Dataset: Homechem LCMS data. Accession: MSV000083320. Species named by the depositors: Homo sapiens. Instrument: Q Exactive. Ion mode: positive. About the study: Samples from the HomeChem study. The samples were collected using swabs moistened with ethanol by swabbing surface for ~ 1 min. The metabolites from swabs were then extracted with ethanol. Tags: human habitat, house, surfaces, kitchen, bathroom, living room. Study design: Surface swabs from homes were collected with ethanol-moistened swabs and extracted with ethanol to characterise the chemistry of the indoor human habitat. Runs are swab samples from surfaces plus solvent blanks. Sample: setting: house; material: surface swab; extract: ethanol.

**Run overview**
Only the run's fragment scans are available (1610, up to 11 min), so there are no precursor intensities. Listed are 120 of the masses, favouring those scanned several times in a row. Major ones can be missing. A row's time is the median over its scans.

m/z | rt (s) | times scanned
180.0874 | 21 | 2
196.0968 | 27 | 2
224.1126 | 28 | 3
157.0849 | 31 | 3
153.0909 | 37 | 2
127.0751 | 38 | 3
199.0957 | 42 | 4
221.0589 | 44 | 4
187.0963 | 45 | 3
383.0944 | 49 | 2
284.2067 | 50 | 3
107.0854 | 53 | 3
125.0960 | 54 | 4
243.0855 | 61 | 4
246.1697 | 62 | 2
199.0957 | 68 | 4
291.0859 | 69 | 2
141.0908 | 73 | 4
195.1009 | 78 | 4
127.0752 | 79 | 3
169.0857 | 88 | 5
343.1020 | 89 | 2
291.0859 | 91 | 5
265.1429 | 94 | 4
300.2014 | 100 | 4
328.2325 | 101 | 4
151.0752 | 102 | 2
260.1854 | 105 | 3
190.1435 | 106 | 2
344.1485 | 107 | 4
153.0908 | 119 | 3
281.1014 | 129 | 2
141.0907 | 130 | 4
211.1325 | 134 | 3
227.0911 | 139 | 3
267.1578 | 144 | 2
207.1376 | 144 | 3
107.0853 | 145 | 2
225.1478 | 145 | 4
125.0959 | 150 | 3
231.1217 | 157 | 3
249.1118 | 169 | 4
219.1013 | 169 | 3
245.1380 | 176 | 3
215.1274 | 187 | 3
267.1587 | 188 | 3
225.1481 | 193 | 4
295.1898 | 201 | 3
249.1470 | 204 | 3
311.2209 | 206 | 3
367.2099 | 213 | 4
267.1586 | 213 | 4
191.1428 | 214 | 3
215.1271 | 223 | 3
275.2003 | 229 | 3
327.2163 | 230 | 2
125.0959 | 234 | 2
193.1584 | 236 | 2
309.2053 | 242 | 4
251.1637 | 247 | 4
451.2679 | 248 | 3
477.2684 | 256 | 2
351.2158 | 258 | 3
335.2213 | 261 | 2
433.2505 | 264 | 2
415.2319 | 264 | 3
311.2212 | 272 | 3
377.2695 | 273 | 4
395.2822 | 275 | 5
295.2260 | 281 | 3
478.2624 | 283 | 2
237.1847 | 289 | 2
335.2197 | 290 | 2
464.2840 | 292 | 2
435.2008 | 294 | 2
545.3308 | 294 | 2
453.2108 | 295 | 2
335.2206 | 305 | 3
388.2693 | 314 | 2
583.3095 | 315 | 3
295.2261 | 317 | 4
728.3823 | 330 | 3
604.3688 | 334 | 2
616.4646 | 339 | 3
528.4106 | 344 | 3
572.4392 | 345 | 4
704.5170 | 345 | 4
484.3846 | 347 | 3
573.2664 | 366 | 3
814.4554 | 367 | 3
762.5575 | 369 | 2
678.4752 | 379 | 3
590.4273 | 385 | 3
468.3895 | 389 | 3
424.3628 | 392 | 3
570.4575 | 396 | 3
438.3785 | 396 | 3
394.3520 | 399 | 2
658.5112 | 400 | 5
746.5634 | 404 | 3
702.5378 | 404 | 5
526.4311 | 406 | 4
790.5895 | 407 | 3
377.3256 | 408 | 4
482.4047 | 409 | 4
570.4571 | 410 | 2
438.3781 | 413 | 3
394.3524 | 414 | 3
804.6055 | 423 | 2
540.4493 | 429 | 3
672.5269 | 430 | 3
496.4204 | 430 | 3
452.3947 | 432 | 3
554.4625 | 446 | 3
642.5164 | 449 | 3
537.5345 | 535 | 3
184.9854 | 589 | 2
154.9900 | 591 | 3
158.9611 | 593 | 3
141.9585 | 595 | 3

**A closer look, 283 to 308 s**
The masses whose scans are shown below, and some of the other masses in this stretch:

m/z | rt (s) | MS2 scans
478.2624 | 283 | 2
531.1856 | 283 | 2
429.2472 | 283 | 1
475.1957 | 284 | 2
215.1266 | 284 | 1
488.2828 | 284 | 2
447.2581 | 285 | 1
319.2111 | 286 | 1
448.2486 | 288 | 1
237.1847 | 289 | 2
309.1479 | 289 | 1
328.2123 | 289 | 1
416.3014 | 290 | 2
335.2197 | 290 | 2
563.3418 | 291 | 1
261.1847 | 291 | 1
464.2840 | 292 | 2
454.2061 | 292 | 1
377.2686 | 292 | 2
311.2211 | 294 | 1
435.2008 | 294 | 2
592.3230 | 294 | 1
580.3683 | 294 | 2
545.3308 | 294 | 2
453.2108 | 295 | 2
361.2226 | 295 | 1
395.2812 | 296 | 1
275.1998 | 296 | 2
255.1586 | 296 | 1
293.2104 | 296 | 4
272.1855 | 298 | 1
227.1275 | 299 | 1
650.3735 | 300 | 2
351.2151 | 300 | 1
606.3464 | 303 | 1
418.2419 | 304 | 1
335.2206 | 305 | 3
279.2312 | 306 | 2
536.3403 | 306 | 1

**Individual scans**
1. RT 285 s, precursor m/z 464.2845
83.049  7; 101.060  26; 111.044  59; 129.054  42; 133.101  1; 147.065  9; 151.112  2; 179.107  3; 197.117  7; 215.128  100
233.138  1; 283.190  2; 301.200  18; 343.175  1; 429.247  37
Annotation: C22H42NO9+; most likely C22H38O9 as [M+NH4]+. No structure assigned. Confidence 0.99.
Peak assignments: 83.049 C5H7O+; 101.060 C5H9O2+; 111.044 C6H7O2+; 129.054 C6H9O3+; 147.065 C6H11O4+; 197.117 C11H17O3+; 215.128 C11H19O4+; 301.200 C16H29O5+; 429.247 C22H37O8+ (H2O + NH3 lost)

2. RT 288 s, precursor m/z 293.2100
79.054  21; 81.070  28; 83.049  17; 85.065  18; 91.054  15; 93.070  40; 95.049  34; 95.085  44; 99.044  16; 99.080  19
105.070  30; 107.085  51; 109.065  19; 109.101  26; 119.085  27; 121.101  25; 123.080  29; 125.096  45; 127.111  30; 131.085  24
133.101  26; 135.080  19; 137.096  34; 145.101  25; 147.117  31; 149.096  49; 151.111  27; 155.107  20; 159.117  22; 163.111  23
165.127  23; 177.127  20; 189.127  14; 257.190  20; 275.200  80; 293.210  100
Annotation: The ion is C18H29O3+. Confidence 1.00.
Peak assignments: 79.054 C6H7+; 81.070 C6H9+; 83.049 C5H7O+; 85.065 C5H9O+; 91.054 C7H7+; 93.070 C7H9+; 95.049 C6H7O+; 95.085 C7H11+; 99.044 C5H7O2+; 99.080 C6H11O+; 105.070 C8H9+; 107.085 C8H11+; 109.065 C7H9O+; 109.101 C8H13+; 119.085 C9H11+; 121.101 C9H13+; 123.080 C8H11O+; 125.096 C8H13O+; 127.111 C8H15O+; 131.085 C10H11+; 133.101 C10H13+; 135.080 C9H11O+; 137.096 C9H13O+; 145.101 C11H13+; 147.117 C11H15+; 149.096 C10H13O+; 151.111 C10H15O+; 155.107 C9H15O2+; 159.117 C12H15+; 163.111 C11H15O+; 165.127 C11H17O+; 177.127 C12H17O+; 189.127 C13H17O+; 257.190 C18H25O+ (2 H2O lost); 275.200 C18H27O2+ (H2O lost); 293.210 C18H29O3+ (precursor)

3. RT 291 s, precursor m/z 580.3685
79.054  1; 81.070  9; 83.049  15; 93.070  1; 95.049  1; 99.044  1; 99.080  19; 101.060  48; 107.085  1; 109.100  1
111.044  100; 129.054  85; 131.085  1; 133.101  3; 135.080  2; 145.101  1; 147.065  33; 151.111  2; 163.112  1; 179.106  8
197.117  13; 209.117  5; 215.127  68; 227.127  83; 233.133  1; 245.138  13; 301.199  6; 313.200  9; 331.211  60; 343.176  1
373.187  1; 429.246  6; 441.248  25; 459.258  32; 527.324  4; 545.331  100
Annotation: C28H54NO11+; most likely C28H50O11 as [M+NH4]+. No structure assigned. Confidence 0.99.
Peak assignments: 81.070 C6H9+; 83.049 C5H7O+; 99.080 C6H11O+; 101.060 C5H9O2+; 111.044 C6H7O2+; 129.054 C6H9O3+; 147.065 C6H11O4+; 179.106 C11H15O2+; 197.117 C11H17O3+; 209.117 C12H17O3+; 215.127 C11H19O4+; 227.127 C12H19O4+; 245.138 C12H21O5+; 313.200 C17H29O5+; 331.211 C17H31O6+; 545.331 C28H49O10+ (H2O + NH3 lost)

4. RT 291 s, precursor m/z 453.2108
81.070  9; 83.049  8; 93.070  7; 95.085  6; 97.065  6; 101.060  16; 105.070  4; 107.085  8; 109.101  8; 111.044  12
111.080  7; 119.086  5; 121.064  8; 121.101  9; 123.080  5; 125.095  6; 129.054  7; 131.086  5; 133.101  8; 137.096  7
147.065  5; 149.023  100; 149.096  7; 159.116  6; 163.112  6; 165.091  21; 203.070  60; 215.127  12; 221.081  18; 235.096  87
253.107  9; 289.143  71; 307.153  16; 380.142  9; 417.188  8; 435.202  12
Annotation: Ion formula probably C23H33O9+. This ion alone may not settle the call. Confidence 0.74.
Peak assignments: 81.070 C6H9+; 83.049 C5H7O+; 93.070 C7H9+; 95.085 C7H11+; 97.065 C6H9O+; 101.060 C5H9O2+; 105.070 C8H9+; 107.085 C8H11+; 109.101 C8H13+; 111.044 C6H7O2+; 111.080 C7H11O+; 119.086 C9H11+; 121.064 C8H9O+; 121.101 C9H13+; 123.080 C8H11O+; 125.095 C8H13O+; 129.054 C6H9O3+; 131.086 C10H11+; 133.101 C10H13+; 137.096 C9H13O+; 147.065 C6H11O4+; 149.023 C8H5O3+; 149.096 C10H13O+; 159.116 C12H15+; 163.112 C11H15O+; 165.091 C10H13O2+; 203.070 C12H11O3+; 215.127 C11H19O4+; 221.081 C12H13O4+; 235.096 C13H15O4+; 253.107 C13H17O5+; 289.143 C17H21O4+; 307.153 C17H23O5+; 435.202 C23H31O8+ (H2O lost)

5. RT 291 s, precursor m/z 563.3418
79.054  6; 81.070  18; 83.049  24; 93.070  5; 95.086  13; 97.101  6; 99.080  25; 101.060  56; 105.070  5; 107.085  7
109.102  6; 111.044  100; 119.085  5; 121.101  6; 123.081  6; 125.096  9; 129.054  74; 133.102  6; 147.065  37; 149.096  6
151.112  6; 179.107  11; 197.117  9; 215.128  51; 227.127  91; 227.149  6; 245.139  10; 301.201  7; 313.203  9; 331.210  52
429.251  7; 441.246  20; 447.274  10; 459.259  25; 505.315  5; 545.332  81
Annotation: Elutes with scan 3, and together they fit one molecule, C28H50O11, as [M+NH4]+ there and [M+H]+ here. The ion is then C28H51O11+.
Peak assignments: 79.054 C6H7+; 81.070 C6H9+; 83.049 C5H7O+; 93.070 C7H9+; 95.086 C7H11+; 97.101 C7H13+; 99.080 C6H11O+; 101.060 C5H9O2+; 105.070 C8H9+; 107.085 C8H11+; 109.102 C8H13+; 111.044 C6H7O2+; 119.085 C9H11+; 121.101 C9H13+; 123.081 C8H11O+; 125.096 C8H13O+; 129.054 C6H9O3+; 133.102 C10H13+; 147.065 C6H11O4+; 149.096 C10H13O+; 151.112 C10H15O+; 179.107 C11H15O2+; 197.117 C11H17O3+; 215.128 C11H19O4+; 227.127 C12H19O4+; 301.201 C16H29O5+; 331.210 C17H31O6+; 447.274 C26H39O6+; 459.259 C23H39O9+; 545.332 C28H49O10+ (H2O lost)

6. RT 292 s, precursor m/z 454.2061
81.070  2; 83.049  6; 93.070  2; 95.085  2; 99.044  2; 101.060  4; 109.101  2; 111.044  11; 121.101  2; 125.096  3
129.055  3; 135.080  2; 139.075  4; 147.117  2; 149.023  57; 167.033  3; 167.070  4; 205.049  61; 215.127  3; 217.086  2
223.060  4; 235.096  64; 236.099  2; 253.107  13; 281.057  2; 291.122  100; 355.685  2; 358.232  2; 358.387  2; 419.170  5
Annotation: Ion formula probably C22H32NO9+. Confidence 0.83.
Peak assignments: 83.049 C5H7O+; 111.044 C6H7O2+; 139.075 C8H11O2+; 149.023 C8H5O3+; 167.070 C9H11O3+; 205.049 C11H9O4+; 223.060 C11H11O5+; 235.096 C13H15O4+; 253.107 C13H17O5+; 291.122 C16H19O5+; 419.170 C22H27O8+ (H2O + NH3 lost)

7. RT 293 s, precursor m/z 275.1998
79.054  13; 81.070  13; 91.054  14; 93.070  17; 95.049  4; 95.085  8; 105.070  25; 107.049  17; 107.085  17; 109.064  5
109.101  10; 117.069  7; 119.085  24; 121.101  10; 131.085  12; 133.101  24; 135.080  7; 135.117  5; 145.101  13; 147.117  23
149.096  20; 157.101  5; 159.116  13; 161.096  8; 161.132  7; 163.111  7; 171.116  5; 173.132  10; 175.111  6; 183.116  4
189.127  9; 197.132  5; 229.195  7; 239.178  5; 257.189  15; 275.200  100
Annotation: The ion is C18H27O2+. Confidence 1.00.
Peak assignments: 79.054 C6H7+; 81.070 C6H9+; 91.054 C7H7+; 93.070 C7H9+; 95.049 C6H7O+; 95.085 C7H11+; 105.070 C8H9+; 107.049 C7H7O+; 107.085 C8H11+; 109.064 C7H9O+; 109.101 C8H13+; 117.069 C9H9+; 119.085 C9H11+; 121.101 C9H13+; 131.085 C10H11+; 133.101 C10H13+; 135.080 C9H11O+; 135.117 C10H15+; 145.101 C11H13+; 147.117 C11H15+; 149.096 C10H13O+; 157.101 C12H13+; 159.116 C12H15+; 161.096 C11H13O+; 161.132 C12H17+; 163.111 C11H15O+; 171.116 C13H15+; 173.132 C13H17+; 175.111 C12H15O+; 189.127 C13H17O+ (C5H10O lost); 197.132 C15H17+; 229.195 C17H25+ (CH2O2 lost); 239.178 C18H23+ (2 H2O lost); 257.189 C18H25O+ (H2O lost); 275.200 C18H27O2+ (precursor)

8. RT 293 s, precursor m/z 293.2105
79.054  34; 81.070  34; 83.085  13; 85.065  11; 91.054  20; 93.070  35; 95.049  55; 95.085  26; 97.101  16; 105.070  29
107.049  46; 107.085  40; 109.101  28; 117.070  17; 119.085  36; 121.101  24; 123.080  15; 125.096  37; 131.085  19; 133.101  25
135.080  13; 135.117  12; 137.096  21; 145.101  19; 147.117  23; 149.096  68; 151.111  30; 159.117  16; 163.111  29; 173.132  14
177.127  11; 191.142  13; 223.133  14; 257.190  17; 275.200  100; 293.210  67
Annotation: The ion is C18H29O3+. Confidence 1.00.
Peak assignments: 79.054 C6H7+; 81.070 C6H9+; 83.085 C6H11+; 85.065 C5H9O+; 91.054 C7H7+; 93.070 C7H9+; 95.049 C6H7O+; 95.085 C7H11+; 97.101 C7H13+; 105.070 C8H9+; 107.049 C7H7O+; 107.085 C8H11+; 109.101 C8H13+; 117.070 C9H9+; 119.085 C9H11+; 121.101 C9H13+; 123.080 C8H11O+; 125.096 C8H13O+; 131.085 C10H11+; 133.101 C10H13+; 135.080 C9H11O+; 135.117 C10H15+; 137.096 C9H13O+; 145.101 C11H13+; 147.117 C11H15+; 149.096 C10H13O+; 151.111 C10H15O+; 159.117 C12H15+; 163.111 C11H15O+; 173.132 C13H17+; 177.127 C12H17O+; 191.142 C13H19O+; 223.133 C13H19O3+ (C5H10 lost); 257.190 C18H25O+ (2 H2O lost); 275.200 C18H27O2+ (H2O lost); 293.210 C18H29O3+ (precursor)

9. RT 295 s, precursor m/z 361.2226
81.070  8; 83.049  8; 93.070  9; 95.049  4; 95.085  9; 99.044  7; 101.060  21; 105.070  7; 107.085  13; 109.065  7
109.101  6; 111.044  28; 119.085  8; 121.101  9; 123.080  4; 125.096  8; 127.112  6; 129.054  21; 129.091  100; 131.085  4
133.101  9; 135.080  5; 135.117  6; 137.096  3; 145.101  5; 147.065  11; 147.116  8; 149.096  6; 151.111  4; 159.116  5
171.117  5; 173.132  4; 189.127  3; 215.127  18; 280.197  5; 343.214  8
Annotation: Candidate ion formulas, none certain: C18H33O7+ 0.70; C19H29N4O3+ 0.23. Top candidate: [M+H]+ of C18H32O7. Under C18H33O7+: assigned product ions: 215.127 C11H19O4+, 173.132 C13H17+, 171.117 C13H15+, 159.116 C12H15+, 151.111 C10H15O+, 149.096 C10H13O+, 147.116 C11H15+, 147.065 C6H11O4+, 145.101 C11H13+, 135.117 C10H15+, 135.080 C9H11O+, 133.101 C10H13+, 129.091 C7H13O2+, 129.054 C6H9O3+, 127.112 C8H15O+, 125.096 C8H13O+, 121.101 C9H13+, 119.085 C9H11+, 111.044 C6H7O2+, 109.101 C8H13+, 109.065 C7H9O+, 107.085 C8H11+, 105.070 C8H9+, 101.060 C5H9O2+, 99.044 C5H7O2+, 95.085 C7H11+, 95.049 C6H7O+, 93.070 C7H9+, 83.049 C5H7O+, 81.070 C6H9+.

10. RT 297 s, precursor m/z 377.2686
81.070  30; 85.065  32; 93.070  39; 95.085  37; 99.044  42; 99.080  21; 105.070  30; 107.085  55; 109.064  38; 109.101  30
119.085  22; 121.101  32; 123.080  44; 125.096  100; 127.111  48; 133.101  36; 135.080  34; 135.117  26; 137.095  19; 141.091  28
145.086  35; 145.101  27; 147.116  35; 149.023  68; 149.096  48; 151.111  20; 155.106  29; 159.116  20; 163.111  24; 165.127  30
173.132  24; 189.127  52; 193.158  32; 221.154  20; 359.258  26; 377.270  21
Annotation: The ion is C23H37O4+. This ion alone may not settle the call. Confidence 0.95.
Peak assignments: 81.070 C6H9+; 85.065 C5H9O+; 93.070 C7H9+; 95.085 C7H11+; 99.044 C5H7O2+; 99.080 C6H11O+; 105.070 C8H9+; 107.085 C8H11+; 109.064 C7H9O+; 109.101 C8H13+; 119.085 C9H11+; 121.101 C9H13+; 123.080 C8H11O+; 125.096 C8H13O+; 127.111 C8H15O+; 133.101 C10H13+; 135.080 C9H11O+; 135.117 C10H15+; 137.095 C9H13O+; 141.091 C8H13O2+; 145.086 C7H13O3+; 145.101 C11H13+; 147.116 C11H15+; 149.023 C8H5O3+; 149.096 C10H13O+; 151.111 C10H15O+; 155.106 C9H15O2+; 159.116 C12H15+; 163.111 C11H15O+; 165.127 C11H17O+; 173.132 C13H17+; 189.127 C13H17O+; 193.158 C13H21O+; 221.154 C14H21O2+; 359.258 C23H35O3+ (H2O lost); 377.270 C23H37O4+ (precursor)

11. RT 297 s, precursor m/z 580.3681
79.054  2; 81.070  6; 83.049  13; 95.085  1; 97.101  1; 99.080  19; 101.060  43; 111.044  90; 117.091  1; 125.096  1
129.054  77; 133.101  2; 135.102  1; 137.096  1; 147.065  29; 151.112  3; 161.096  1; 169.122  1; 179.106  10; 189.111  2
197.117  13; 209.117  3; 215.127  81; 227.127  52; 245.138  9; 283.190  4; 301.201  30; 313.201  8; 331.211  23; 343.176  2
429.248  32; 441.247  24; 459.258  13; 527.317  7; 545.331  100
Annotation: C28H54NO11+; most likely C28H50O11 as [M+NH4]+. No structure assigned. Confidence 0.99.
Peak assignments: 81.070 C6H9+; 83.049 C5H7O+; 99.080 C6H11O+; 101.060 C5H9O2+; 111.044 C6H7O2+; 129.054 C6H9O3+; 147.065 C6H11O4+; 179.106 C11H15O2+; 197.117 C11H17O3+; 215.127 C11H19O4+; 227.127 C12H19O4+; 245.138 C12H21O5+; 301.201 C16H29O5+; 313.201 C17H29O5+; 331.211 C17H31O6+; 545.331 C28H49O10+ (H2O + NH3 lost)

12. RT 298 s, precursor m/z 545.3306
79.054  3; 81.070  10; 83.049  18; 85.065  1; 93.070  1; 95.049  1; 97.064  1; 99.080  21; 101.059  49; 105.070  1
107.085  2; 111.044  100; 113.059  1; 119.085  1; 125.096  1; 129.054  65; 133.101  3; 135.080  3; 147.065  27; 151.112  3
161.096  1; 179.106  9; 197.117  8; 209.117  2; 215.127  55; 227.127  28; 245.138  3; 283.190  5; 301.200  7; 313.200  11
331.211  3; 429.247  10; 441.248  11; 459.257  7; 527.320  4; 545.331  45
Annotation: Elutes with scan 3, and together they fit one molecule, C28H50O11, as [M+NH4]+ there and [M+H-H2O]+ here. The ion is then C28H49O10+.
Peak assignments: 81.070 C6H9+; 83.049 C5H7O+; 99.080 C6H11O+; 101.059 C5H9O2+; 111.044 C6H7O2+; 129.054 C6H9O3+; 147.065 C6H11O4+; 179.106 C11H15O2+; 197.117 C11H17O3+; 215.127 C11H19O4+; 227.127 C12H19O4+; 283.190 C16H27O4+; 301.200 C16H29O5+; 313.200 C17H29O5+; 429.247 C22H37O8+; 441.248 C23H37O8+; 459.257 C23H39O9+ (C5H10O lost); 545.331 C28H49O10+ (precursor)

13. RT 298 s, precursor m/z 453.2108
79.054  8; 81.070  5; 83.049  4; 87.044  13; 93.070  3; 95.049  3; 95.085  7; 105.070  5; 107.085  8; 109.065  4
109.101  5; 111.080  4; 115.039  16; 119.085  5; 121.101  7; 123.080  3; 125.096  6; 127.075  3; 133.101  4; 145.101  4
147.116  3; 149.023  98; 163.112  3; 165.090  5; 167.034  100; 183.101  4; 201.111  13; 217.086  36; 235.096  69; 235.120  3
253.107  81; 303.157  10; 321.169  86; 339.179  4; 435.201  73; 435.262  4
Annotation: Ion formula probably C23H33O9+. This ion alone may not settle the call. Confidence 0.76.
Peak assignments: 79.054 C6H7+; 81.070 C6H9+; 87.044 C4H7O2+; 95.085 C7H11+; 105.070 C8H9+; 107.085 C8H11+; 109.065 C7H9O+; 109.101 C8H13+; 115.039 C5H7O3+; 119.085 C9H11+; 121.101 C9H13+; 125.096 C8H13O+; 145.101 C11H13+; 149.023 C8H5O3+; 165.090 C10H13O2+; 167.034 C8H7O4+; 201.111 C10H17O4+; 217.086 C13H13O3+; 235.096 C13H15O4+; 253.107 C13H17O5+; 321.169 C18H25O5+; 339.179 C18H27O6+; 435.201 C23H31O8+ (H2O lost)

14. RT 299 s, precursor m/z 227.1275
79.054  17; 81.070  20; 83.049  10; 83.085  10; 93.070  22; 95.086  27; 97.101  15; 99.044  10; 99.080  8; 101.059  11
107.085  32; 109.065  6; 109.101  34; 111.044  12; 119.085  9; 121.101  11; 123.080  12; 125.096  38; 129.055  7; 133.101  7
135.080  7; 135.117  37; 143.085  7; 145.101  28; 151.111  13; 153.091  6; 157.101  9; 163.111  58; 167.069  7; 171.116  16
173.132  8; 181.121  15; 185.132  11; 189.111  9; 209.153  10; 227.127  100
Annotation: The ion is C12H19O4+. Confidence 1.00.
Peak assignments: 79.054 C6H7+; 81.070 C6H9+; 83.049 C5H7O+; 83.085 C6H11+; 93.070 C7H9+; 95.086 C7H11+; 97.101 C7H13+; 99.044 C5H7O2+; 99.080 C6H11O+; 101.059 C5H9O2+; 107.085 C8H11+; 109.065 C7H9O+; 109.101 C8H13+; 111.044 C6H7O2+; 119.085 C9H11+; 121.101 C9H13+; 123.080 C8H11O+; 125.096 C8H13O+; 129.055 C6H9O3+ (C6H10O lost); 133.101 C10H13+ (C2H6O4 lost); 135.080 C9H11O+ (C3H8O3 lost); 135.117 C10H15+ (C2H4O4 lost); 143.085 C11H11+; 145.101 C11H13+; 151.111 C10H15O+ (C2H4O3 lost); 153.091 C9H13O2+ (C3H6O2 lost); 163.111 C11H15O+ (CH2O2 + H2O lost); 167.069 C9H11O3+ (C3H8O lost); 181.121 C11H17O2+ (CH2O2 lost); 189.111 C9H17O4+ (C3H2 lost); 227.127 C12H19O4+ (precursor)

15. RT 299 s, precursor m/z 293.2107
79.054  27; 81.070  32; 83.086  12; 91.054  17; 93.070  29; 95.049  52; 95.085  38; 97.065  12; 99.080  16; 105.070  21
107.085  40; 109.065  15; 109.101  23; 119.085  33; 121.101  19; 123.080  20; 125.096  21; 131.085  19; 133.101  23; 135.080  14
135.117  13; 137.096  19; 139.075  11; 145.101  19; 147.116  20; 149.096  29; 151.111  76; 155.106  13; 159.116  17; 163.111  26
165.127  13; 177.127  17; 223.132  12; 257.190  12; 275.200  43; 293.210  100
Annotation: The ion is C18H29O3+. Confidence 1.00.
Peak assignments: 79.054 C6H7+; 81.070 C6H9+; 83.086 C6H11+; 91.054 C7H7+; 93.070 C7H9+; 95.049 C6H7O+; 95.085 C7H11+; 97.065 C6H9O+; 99.080 C6H11O+; 105.070 C8H9+; 107.085 C8H11+; 109.065 C7H9O+; 109.101 C8H13+; 119.085 C9H11+; 121.101 C9H13+; 123.080 C8H11O+; 125.096 C8H13O+; 131.085 C10H11+; 133.101 C10H13+; 135.080 C9H11O+; 135.117 C10H15+; 137.096 C9H13O+; 139.075 C8H11O2+; 145.101 C11H13+; 147.116 C11H15+; 149.096 C10H13O+; 151.111 C10H15O+; 155.106 C9H15O2+; 159.116 C12H15+; 163.111 C11H15O+; 165.127 C11H17O+; 177.127 C12H17O+; 223.132 C13H19O3+ (C5H10 lost); 257.190 C18H25O+ (2 H2O lost); 275.200 C18H27O2+ (H2O lost); 293.210 C18H29O3+ (precursor)

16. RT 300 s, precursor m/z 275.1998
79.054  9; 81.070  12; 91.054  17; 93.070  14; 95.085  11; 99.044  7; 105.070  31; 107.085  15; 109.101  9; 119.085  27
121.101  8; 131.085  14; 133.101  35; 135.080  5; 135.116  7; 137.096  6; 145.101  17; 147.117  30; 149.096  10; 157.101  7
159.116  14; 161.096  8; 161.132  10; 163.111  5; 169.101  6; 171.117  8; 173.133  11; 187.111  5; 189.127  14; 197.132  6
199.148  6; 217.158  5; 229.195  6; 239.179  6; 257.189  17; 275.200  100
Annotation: The ion is C18H27O2+. Confidence 1.00.
Peak assignments: 79.054 C6H7+; 81.070 C6H9+; 91.054 C7H7+; 93.070 C7H9+; 95.085 C7H11+; 99.044 C5H7O2+; 105.070 C8H9+; 107.085 C8H11+; 109.101 C8H13+; 119.085 C9H11+; 121.101 C9H13+; 131.085 C10H11+; 133.101 C10H13+; 135.080 C9H11O+; 135.116 C10H15+; 137.096 C9H13O+; 145.101 C11H13+; 147.117 C11H15+; 149.096 C10H13O+; 157.101 C12H13+; 159.116 C12H15+; 161.096 C11H13O+; 161.132 C12H17+; 163.111 C11H15O+; 171.117 C13H15+; 173.133 C13H17+; 187.111 C13H15O+ (C5H12O lost); 189.127 C13H17O+ (C5H10O lost); 197.132 C15H17+; 199.148 C15H19+ (C3H8O2 lost); 217.158 C15H21O+ (C3H6O lost); 229.195 C17H25+ (CH2O2 lost); 239.179 C18H23+ (2 H2O lost); 257.189 C18H25O+ (H2O lost); 275.200 C18H27O2+ (precursor)

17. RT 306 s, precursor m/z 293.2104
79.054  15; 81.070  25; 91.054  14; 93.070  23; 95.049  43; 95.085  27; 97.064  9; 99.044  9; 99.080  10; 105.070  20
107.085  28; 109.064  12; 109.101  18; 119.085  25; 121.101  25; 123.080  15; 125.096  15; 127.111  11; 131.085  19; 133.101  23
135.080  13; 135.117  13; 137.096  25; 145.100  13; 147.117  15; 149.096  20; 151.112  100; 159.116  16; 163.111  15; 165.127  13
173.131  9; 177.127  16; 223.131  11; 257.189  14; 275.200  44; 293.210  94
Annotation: The ion is C18H29O3+. Confidence 1.00.
Peak assignments: 79.054 C6H7+; 81.070 C6H9+; 91.054 C7H7+; 93.070 C7H9+; 95.049 C6H7O+; 95.085 C7H11+; 97.064 C6H9O+; 99.044 C5H7O2+; 99.080 C6H11O+; 105.070 C8H9+; 107.085 C8H11+; 109.064 C7H9O+; 109.101 C8H13+; 119.085 C9H11+; 121.101 C9H13+; 123.080 C8H11O+; 125.096 C8H13O+; 127.111 C8H15O+; 131.085 C10H11+; 133.101 C10H13+; 135.080 C9H11O+; 135.117 C10H15+; 137.096 C9H13O+; 145.100 C11H13+; 147.117 C11H15+; 149.096 C10H13O+; 151.112 C10H15O+; 159.116 C12H15+; 163.111 C11H15O+; 165.127 C11H17O+; 173.131 C13H17+; 177.127 C12H17O+; 257.189 C18H25O+ (2 H2O lost); 275.200 C18H27O2+ (H2O lost); 293.210 C18H29O3+ (precursor)

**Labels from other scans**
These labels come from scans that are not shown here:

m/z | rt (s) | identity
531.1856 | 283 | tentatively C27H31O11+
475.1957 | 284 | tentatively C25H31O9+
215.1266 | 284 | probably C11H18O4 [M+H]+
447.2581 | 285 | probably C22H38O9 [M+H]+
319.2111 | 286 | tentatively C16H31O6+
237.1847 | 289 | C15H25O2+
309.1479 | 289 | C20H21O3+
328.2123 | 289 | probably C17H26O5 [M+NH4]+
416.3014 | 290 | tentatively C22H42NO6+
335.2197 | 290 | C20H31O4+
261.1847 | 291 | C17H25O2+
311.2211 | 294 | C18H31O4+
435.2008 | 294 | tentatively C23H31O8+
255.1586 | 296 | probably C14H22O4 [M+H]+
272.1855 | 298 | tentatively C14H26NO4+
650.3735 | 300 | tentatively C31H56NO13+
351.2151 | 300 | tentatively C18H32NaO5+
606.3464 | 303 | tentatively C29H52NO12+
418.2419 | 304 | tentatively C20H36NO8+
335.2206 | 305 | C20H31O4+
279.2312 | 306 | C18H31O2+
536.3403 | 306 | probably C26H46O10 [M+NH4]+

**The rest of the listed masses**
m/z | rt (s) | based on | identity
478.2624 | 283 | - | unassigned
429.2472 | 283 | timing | probably [2M+H]+ of the molecule that gives 215.1266 (C11H18O4)
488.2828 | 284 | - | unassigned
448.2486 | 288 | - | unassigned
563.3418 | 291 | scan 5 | probably C28H50O11 [M+H]+
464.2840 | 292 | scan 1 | probably C22H38O9 [M+NH4]+
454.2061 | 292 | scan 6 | tentatively C22H32NO9+
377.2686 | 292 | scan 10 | probably C23H37O4+
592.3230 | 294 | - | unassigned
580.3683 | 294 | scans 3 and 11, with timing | probably [M+NH4]+ of the molecule that gives 563.3418 (C28H50O11)
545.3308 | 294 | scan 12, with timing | probably [M+H-H2O]+ of the molecule that gives 563.3418 (C28H50O11)
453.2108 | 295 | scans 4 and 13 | tentatively C23H33O9+
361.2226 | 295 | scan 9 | unassigned
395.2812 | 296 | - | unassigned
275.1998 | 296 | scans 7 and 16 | C18H27O2+
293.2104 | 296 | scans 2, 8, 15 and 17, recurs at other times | C18H29O3+ (perhaps background, or a peak's tail)
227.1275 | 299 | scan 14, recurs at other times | C12H19O4+ (perhaps background, or a peak's tail)

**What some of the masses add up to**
- At 284 s, 2 masses probably come from one molecule, C11H18O4: 215.1266 [M+H]+ and 429.2472 [2M+H]+.
- At 291 s, 3 masses probably come from one molecule, C28H50O11: 563.3418 [M+H]+, 580.3683 [M+NH4]+ and 545.3308 [M+H-H2O]+.